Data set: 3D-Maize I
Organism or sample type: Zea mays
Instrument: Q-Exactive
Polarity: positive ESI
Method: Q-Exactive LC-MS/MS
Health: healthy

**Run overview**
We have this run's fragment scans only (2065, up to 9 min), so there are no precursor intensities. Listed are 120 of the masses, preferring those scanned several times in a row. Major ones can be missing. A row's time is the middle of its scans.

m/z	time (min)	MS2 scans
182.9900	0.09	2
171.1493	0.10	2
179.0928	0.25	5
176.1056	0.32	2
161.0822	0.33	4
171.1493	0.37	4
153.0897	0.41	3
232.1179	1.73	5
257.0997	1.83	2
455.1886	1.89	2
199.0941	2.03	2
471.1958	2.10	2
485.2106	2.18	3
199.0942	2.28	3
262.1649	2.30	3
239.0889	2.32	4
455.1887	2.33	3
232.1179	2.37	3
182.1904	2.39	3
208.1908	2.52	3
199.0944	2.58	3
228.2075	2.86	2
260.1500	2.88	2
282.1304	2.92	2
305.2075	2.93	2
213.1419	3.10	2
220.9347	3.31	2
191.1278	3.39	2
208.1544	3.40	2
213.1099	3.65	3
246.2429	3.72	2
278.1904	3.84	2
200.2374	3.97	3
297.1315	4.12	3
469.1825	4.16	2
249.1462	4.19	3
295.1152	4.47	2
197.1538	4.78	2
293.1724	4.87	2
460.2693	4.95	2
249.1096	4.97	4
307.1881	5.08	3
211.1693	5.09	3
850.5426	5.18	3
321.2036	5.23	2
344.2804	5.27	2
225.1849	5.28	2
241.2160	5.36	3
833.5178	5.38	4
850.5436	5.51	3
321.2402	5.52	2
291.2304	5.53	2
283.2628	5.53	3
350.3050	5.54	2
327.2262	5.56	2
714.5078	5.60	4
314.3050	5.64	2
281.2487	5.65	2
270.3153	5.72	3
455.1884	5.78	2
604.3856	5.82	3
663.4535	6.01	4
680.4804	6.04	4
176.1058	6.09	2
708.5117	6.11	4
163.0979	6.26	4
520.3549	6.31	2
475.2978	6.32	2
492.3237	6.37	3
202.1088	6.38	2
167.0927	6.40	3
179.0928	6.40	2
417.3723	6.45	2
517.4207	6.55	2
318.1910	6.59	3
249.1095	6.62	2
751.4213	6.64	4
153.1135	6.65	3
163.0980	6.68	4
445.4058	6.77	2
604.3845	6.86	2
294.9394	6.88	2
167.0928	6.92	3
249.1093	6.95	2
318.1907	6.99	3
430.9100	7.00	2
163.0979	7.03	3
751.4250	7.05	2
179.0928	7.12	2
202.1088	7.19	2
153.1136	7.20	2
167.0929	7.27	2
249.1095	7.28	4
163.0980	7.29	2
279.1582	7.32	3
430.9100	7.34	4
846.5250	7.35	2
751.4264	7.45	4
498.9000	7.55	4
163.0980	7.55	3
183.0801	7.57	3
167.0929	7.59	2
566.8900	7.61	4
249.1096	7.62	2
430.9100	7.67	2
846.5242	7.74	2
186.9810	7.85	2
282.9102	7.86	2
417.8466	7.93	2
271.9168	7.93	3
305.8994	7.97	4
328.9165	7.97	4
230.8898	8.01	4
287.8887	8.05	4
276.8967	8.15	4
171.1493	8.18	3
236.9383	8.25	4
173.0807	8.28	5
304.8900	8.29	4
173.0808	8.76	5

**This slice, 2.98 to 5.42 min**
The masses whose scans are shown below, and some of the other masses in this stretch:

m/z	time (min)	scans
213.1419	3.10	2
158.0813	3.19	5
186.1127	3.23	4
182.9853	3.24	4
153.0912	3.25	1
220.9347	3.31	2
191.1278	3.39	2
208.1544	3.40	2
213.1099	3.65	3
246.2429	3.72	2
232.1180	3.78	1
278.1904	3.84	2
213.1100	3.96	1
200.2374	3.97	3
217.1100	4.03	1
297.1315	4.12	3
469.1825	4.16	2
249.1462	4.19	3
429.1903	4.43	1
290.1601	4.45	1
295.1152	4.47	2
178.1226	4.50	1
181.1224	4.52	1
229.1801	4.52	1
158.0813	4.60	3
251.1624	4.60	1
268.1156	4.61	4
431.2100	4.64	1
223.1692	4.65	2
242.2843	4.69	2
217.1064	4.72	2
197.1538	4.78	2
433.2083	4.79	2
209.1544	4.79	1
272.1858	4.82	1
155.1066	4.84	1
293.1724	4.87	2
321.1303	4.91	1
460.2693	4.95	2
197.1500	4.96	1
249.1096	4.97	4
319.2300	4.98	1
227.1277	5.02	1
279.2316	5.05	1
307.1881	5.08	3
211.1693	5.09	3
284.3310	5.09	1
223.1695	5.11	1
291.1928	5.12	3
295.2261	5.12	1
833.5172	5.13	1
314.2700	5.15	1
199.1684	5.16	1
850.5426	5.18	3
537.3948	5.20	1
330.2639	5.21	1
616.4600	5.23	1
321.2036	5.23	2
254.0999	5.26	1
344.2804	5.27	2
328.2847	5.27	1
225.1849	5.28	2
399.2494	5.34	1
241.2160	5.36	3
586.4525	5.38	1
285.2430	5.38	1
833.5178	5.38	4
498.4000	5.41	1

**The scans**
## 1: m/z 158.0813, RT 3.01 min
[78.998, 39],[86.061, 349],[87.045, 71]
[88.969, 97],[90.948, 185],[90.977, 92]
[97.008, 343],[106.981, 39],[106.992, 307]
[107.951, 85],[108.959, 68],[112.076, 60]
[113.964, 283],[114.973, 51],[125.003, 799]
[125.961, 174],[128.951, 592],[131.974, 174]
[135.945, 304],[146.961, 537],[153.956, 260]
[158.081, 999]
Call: Ion formula C7H12NO3+; adduct and structure open. Another ion of the same compound would help confirm this. Some main peaks are unassigned, so the spectrum may be mixed.

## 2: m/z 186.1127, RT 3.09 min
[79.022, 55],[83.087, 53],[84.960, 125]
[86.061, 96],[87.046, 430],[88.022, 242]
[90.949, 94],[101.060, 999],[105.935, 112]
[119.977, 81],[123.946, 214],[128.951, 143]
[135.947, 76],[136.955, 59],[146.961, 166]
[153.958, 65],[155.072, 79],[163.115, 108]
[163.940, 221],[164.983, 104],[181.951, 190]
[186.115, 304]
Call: Ion formula probably C9H16NO3+.

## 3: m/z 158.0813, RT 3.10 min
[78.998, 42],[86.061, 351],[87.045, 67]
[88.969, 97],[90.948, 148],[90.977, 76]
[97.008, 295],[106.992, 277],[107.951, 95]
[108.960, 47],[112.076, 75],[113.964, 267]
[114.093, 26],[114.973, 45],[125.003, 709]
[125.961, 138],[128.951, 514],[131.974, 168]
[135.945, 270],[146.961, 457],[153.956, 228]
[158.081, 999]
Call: Ion formula C7H12NO3+; adduct and structure open. Another ion of the same compound would help confirm this. Some main peaks are unassigned, so the spectrum may be mixed.

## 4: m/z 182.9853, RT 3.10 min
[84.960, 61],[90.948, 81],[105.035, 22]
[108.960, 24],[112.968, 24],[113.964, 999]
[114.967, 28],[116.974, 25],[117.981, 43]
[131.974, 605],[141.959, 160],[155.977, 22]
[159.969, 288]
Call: Likely inorganic or metal-containing ion. (p = 0.80)

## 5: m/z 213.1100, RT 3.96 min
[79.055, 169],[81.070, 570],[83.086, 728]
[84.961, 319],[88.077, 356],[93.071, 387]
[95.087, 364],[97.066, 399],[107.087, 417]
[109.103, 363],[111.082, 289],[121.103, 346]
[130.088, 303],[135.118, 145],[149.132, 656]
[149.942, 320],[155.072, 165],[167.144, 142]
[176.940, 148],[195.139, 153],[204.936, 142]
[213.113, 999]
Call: Fragments with one fitting formula: 83.086 C6H11+.

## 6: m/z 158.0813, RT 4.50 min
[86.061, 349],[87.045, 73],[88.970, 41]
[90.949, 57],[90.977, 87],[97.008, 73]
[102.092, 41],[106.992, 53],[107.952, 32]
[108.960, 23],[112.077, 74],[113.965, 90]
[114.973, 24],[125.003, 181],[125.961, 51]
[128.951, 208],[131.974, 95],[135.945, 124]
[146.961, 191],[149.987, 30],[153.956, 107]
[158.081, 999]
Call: Ion formula C7H12NO3+; adduct and structure open. Another ion of the same compound would help confirm this.

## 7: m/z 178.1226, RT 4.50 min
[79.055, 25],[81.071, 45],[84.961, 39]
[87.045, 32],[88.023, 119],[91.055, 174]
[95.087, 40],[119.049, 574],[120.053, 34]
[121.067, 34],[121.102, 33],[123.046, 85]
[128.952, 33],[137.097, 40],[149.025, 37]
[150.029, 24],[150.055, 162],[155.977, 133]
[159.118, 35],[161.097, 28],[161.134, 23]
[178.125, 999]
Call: Mass differences fit C3H9N to 119.049. Fragments with one fitting formula: 95.087 C7H11+, 91.055 C7H7+. Possible markers: 91.055 (benzyl or tropylium). Formula candidates: C11H16NO+, score 0.14.

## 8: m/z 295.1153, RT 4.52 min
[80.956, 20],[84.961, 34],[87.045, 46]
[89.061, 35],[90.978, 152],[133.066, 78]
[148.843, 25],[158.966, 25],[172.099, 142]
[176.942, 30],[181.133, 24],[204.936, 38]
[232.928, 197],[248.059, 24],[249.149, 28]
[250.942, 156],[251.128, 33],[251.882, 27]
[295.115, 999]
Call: Ion formula probably C13H20NaO6+. Another ion of the same compound would help confirm this.

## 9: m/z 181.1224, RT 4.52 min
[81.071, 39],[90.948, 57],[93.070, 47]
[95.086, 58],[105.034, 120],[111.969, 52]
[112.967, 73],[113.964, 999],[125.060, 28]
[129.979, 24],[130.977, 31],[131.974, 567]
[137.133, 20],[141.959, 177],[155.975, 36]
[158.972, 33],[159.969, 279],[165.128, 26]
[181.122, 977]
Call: Ion formula C11H17O2+; adduct and structure open. This scan alone may not settle the call. Some main peaks are unassigned, so the spectrum may be mixed.

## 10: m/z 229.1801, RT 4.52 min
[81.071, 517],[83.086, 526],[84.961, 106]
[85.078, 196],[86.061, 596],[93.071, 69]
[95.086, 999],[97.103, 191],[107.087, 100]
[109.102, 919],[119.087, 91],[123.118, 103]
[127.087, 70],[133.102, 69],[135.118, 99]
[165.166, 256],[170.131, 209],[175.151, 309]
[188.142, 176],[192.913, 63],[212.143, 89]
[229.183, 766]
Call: Fragments with one fitting formula: 123.118 C9H15+, 109.102 C8H13+, 95.086 C7H11+, 83.086 C6H11+, 81.071 C6H9+.

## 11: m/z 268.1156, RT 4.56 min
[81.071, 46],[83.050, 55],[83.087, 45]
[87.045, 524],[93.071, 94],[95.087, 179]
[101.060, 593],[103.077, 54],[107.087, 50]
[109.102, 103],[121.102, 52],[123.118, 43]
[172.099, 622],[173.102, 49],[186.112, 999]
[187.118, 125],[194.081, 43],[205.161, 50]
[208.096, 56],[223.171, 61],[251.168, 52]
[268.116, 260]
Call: Ion formula probably C11H19NNaO5+. Another ion of the same compound would help confirm this. (p = 0.78).
Peaks: 81.071: C6H9+ (C5H10NNaO5 lost); 83.050: C5H7O+ (C6H12NNaO4 lost); 83.087: C6H11+ (C5H8NNaO5 lost); 87.045: C4H7O2+ (C7H12NNaO3 lost); 93.071: C7H9+ (C4H10NNaO5 lost); 101.060: C5H9O2+ (C6H10NNaO3 lost); 103.077: C5H11O2+ (C6H8NNaO3 lost); 107.087: C8H11+ (C3H8NNaO5 lost); 109.102: C8H13+ (C3H6NNaO5 lost); 121.102: C9H13+ (C2H6NNaO5 lost); 186.112: C9H16NO3+ (C2H3NaO2 lost); 194.081: C10H12NO3+; 268.116: C11H19NNaO5+ (precursor)

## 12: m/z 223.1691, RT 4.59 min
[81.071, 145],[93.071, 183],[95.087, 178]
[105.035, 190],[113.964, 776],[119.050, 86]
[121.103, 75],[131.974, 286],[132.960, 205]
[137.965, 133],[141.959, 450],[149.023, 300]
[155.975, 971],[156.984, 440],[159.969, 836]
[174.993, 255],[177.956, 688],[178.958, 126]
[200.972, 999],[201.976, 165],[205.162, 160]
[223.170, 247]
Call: Ion formula probably C14H23O2+. Some main peaks are unassigned, so the spectrum may be mixed.

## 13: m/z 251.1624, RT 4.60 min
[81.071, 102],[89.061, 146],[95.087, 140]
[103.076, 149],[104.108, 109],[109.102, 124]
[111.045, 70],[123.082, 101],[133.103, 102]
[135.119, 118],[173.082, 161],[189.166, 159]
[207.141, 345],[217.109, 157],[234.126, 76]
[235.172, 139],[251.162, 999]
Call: Ion formula probably C13H24NaO3+. Another ion of the same compound would help confirm this.

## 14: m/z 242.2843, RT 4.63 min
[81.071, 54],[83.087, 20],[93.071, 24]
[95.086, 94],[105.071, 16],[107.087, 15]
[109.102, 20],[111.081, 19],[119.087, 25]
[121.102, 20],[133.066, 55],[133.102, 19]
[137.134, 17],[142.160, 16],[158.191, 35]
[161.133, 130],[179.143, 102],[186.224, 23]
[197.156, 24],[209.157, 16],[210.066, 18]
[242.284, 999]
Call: Ion formula probably C16H36N+.

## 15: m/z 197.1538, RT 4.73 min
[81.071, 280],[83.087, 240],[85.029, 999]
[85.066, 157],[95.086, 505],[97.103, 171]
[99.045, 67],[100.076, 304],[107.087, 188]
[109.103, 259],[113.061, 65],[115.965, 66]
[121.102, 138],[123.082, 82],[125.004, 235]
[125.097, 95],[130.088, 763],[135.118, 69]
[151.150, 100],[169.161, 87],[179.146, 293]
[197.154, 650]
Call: Ion formula C12H21O2+; adduct and structure open.

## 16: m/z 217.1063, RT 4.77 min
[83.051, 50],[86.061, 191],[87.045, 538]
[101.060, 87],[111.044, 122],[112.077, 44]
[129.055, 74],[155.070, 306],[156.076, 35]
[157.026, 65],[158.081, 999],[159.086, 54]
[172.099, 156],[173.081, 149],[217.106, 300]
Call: Ion formula probably C10H17O5+. Possibly formed in the source.

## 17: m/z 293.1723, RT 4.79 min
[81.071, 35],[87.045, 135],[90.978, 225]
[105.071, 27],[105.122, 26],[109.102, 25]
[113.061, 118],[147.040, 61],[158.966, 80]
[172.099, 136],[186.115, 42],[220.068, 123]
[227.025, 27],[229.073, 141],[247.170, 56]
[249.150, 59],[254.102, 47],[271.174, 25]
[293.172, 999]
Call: Fragments with one fitting formula: 109.102 C8H13+, 81.071 C6H9+.

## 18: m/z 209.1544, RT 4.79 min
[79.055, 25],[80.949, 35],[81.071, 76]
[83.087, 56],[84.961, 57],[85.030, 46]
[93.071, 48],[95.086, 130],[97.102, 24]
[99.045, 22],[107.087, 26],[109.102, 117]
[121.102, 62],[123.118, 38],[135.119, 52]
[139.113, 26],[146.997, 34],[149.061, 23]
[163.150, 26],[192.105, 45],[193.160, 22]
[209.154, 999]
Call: Ion formula C13H21O2+; adduct and structure open.

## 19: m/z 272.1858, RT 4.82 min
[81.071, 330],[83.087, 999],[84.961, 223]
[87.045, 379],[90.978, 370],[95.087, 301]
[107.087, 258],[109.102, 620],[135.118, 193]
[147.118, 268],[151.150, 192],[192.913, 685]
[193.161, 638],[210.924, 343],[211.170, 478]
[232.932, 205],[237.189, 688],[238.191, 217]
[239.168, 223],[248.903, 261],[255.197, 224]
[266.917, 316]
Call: Ion formula probably C14H26NO4+. Some main peaks are unassigned, so the spectrum may be mixed.

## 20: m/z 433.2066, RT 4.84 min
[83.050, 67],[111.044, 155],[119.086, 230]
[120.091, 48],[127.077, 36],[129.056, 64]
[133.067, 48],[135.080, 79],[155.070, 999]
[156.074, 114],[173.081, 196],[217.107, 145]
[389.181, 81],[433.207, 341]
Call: [M+H]+ of C20H32O10; best candidate, uncertain: 1,4,7,14,17,20-hexaoxacyclohexacosane-8,13,21,26-tetrone, O=C1CCCCC(=O)OCCOCCOC(=O)CCCCC(=O)OCCOCCO1. (p = 0.65). Class: Carboxylic acids and derivatives.
Structure candidates for C20H32O10 [M+H]+, most likely first: 1,4,7,14,17,20-hexaoxacyclohexacosane-8,13,21,26-tetrone, O=C1CCCCC(=O)OCCOCCOC(=O)CCCCC(=O)OCCOCCO1: 0.65; other: 0.35
Peaks: 83.050: C5H7O+; 111.044: C6H7O2+; 119.086: C9H11+; 135.080: C9H11O+; 155.070: C8H11O3+; 173.081: C8H13O4+; 217.107: C10H17O5+; 389.181: C18H29O9+ (C2H4O lost); 433.207: C20H33O10+ (precursor)

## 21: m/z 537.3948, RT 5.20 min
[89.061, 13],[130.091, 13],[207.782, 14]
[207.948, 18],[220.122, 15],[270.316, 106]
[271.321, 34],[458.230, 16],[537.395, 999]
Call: Ion formula probably C35H53O4+. This scan alone may not settle the call.

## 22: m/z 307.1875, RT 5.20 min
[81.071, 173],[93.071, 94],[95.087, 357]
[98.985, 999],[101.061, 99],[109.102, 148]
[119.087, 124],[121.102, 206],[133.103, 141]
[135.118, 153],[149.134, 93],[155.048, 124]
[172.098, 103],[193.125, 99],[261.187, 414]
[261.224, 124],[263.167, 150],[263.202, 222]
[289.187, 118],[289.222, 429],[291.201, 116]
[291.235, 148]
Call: Fragments with one fitting formula: 172.098 C8H14NO3+, 149.134 C11H17+, 121.102 C9H13+, 109.102 C8H13+, 93.071 C7H9+, 81.071 C6H9+.

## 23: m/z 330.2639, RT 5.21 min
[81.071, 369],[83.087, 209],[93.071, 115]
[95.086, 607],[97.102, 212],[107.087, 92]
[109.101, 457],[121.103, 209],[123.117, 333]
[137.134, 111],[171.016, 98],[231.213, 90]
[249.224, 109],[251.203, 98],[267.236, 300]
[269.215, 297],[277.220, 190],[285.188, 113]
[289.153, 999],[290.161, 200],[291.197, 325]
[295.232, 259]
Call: Ion formula C18H36NO4+; adduct and structure open. Some main peaks are unassigned, so the spectrum may be mixed.

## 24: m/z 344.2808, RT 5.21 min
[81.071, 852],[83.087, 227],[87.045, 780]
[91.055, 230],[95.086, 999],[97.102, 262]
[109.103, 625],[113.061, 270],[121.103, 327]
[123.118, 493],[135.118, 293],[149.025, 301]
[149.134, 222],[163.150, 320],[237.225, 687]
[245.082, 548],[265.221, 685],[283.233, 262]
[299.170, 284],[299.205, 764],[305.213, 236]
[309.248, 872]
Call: Ion formula probably C19H38NO4+. This scan alone may not settle the call.

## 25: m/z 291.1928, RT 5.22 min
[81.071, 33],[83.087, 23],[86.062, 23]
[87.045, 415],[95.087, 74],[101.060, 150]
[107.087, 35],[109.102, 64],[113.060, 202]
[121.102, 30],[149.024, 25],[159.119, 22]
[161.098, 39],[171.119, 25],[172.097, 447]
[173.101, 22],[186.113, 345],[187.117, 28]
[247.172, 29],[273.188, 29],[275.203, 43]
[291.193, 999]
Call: Fragments with one fitting formula: 121.102 C9H13+, 109.102 C8H13+, 107.087 C8H11+, 101.060 C5H9O2+, 87.045 C4H7O2+.

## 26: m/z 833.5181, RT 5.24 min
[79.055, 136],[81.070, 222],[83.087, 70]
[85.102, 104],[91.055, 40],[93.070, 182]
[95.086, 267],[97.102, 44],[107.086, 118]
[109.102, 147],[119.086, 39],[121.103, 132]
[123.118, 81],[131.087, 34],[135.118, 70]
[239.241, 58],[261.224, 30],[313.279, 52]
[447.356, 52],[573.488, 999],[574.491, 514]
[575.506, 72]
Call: Tentatively the lipid PI 34:3 (C43H77O13P, [M+H]+). (p = 0.51).
Peaks: 79.055: C6H7+; 81.070: C6H9+; 85.102: C6H13+; 93.070: C7H9+; 95.086: C7H11+; 97.102: C7H13+; 107.086: C8H11+; 109.102: C8H13+; 135.118: C10H15+; 573.488: C37H65O4+; 575.506: C37H67O4+

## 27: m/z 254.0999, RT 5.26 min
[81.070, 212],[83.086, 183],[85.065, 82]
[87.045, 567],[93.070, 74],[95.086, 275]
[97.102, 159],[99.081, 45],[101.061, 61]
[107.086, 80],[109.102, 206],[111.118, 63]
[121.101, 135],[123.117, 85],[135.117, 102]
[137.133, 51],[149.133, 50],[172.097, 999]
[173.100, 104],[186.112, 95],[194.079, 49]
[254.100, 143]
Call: [M+Na]+ of C10H17NO5; a weak lead is 2-[acetyl(2-acetyloxyethyl)amino]ethyl acetate, CC(=O)OCCN(CCOC(C)=O)C(C)=O or something close to it. (p = 0.51).
Structure candidates for C10H17NO5 [M+Na]+, most likely first: 2-[acetyl(2-acetyloxyethyl)amino]ethyl acetate, CC(=O)OCCN(CCOC(C)=O)C(C)=O: 0.38; other: 0.62
Peaks: 81.070: C6H9+ (C4H8NNaO5 lost); 83.086: C6H11+ (C4H6NNaO5 lost); 85.065: C5H9O+ (C5H8NNaO4 lost); 87.045: C4H7O2+ (C6H10NNaO3 lost); 93.070: C7H9+ (C3H8NNaO5 lost); 95.086: C7H11+ (C3H6NNaO5 lost); 97.102: C7H13+ (C3H4NNaO5 lost); 99.081: C6H11O+ (C4H6NNaO4 lost); 107.086: C8H11+ (C2H6NNaO5 lost); 109.102: C8H13+ (C2H4NNaO5 lost); 121.101: C9H13+ (CH4NNaO5 lost); 123.117: C9H15+ (CH2NNaO5 lost); 172.097: C8H14NO3+ (C2H3NaO2 lost); 186.112: C9H16NO3+ (CHNaO2 lost); 194.079: C8H13NNaO3+ (C2H4O2 lost); 254.100: C10H17NNaO5+ (precursor)

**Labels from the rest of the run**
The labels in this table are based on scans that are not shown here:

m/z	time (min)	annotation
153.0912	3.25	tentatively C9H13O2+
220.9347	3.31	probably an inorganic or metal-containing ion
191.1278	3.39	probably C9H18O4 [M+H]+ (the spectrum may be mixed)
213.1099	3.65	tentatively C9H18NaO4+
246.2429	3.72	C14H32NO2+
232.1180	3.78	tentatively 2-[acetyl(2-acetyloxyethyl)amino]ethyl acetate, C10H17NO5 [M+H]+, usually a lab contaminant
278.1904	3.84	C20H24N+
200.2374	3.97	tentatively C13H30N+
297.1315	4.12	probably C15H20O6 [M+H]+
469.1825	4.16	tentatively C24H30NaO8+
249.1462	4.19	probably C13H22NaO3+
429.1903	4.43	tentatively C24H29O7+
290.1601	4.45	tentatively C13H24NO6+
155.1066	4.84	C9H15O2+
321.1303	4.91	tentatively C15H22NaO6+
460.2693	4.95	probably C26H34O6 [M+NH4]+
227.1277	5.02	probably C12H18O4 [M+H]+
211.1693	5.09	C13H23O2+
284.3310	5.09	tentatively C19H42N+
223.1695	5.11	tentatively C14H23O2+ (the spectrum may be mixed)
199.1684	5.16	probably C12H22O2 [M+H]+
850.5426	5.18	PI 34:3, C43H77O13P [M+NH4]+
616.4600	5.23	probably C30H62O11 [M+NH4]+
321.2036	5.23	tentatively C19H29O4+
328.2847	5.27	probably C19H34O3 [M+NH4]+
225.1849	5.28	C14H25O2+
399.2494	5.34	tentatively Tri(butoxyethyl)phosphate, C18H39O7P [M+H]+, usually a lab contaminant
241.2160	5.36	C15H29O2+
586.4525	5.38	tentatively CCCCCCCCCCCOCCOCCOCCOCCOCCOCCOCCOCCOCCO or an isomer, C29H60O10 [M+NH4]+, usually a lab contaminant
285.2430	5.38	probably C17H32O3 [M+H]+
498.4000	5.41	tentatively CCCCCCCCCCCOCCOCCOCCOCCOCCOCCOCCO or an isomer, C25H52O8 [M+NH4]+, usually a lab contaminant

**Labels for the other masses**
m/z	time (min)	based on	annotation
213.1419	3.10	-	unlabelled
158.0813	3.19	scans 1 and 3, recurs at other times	probably C7H12NO3+ (the spectrum may be mixed) (perhaps background, or a peak's tail)
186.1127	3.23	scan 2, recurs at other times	tentatively C9H16NO3+ (perhaps background, or a peak's tail)
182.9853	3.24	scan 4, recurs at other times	probably an inorganic or metal-containing ion (perhaps background, or a peak's tail)
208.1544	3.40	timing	probably [M+NH4]+ of the molecule that gives 191.1278 (C9H18O4)
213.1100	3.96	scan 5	unlabelled
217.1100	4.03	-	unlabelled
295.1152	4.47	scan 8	tentatively C13H20NaO6+
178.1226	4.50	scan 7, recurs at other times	unlabelled (perhaps background, or a peak's tail)
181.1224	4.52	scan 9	probably C11H17O2+ (the spectrum may be mixed)
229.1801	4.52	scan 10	unlabelled
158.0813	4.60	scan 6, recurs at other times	probably C7H12NO3+ (perhaps background, or a peak's tail)
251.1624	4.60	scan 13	tentatively C13H24NaO3+
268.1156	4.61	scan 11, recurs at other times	tentatively C11H19NNaO5+ (perhaps background, or a peak's tail)
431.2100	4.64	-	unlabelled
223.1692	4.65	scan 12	tentatively C14H23O2+ (the spectrum may be mixed)
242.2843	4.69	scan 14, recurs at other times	tentatively C16H36N+ (perhaps background, or a peak's tail)
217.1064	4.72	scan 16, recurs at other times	tentatively C10H17O5+ (perhaps background, or a peak's tail)
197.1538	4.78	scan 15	probably C12H21O2+
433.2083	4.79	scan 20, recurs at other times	tentatively 1,4,7,14,17,20-hexaoxacyclohexacosane-8,13,21,26-tetrone, C20H32O10 [M+H]+, usually a lab contaminant (perhaps background, or a peak's tail)
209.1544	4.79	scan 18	probably C13H21O2+
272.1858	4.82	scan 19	tentatively C14H26NO4+ (the spectrum may be mixed)
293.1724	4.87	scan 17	unlabelled
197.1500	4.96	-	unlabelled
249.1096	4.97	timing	probably [M+Na]+ of the molecule that gives 227.1277 (C12H18O4)
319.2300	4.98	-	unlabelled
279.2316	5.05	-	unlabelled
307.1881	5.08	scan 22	unlabelled
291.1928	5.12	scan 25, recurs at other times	unlabelled (perhaps background, or a peak's tail)
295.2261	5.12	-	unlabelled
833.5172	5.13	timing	probably [M+H]+ of the molecule that gives 850.5426 (PI 34:3)
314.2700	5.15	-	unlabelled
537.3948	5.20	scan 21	tentatively C35H53O4+
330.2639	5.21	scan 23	probably C18H36NO4+ (the spectrum may be mixed)
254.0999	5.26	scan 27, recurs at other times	tentatively 2-[acetyl(2-acetyloxyethyl)amino]ethyl acetate or an isomer, C10H17NO5 [M+Na]+, usually a lab contaminant (perhaps background, or a peak's tail)
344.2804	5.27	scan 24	tentatively C19H38NO4+
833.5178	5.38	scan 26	tentatively PI 34:3, C43H77O13P [M+H]+

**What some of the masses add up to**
- At 3.39 min, 2 masses probably come from one molecule, C9H18O4: 191.1278 [M+H]+ and 208.1544 [M+NH4]+.
- At 5.02 min, 2 masses probably come from one molecule, C12H18O4: 227.1277 [M+H]+ and 249.1096 [M+Na]+.
- At 5.18 min, 2 masses probably come from one molecule, PI 34:3 (C43H77O13P): 850.5426 [M+NH4]+ and 833.5172 [M+H]+.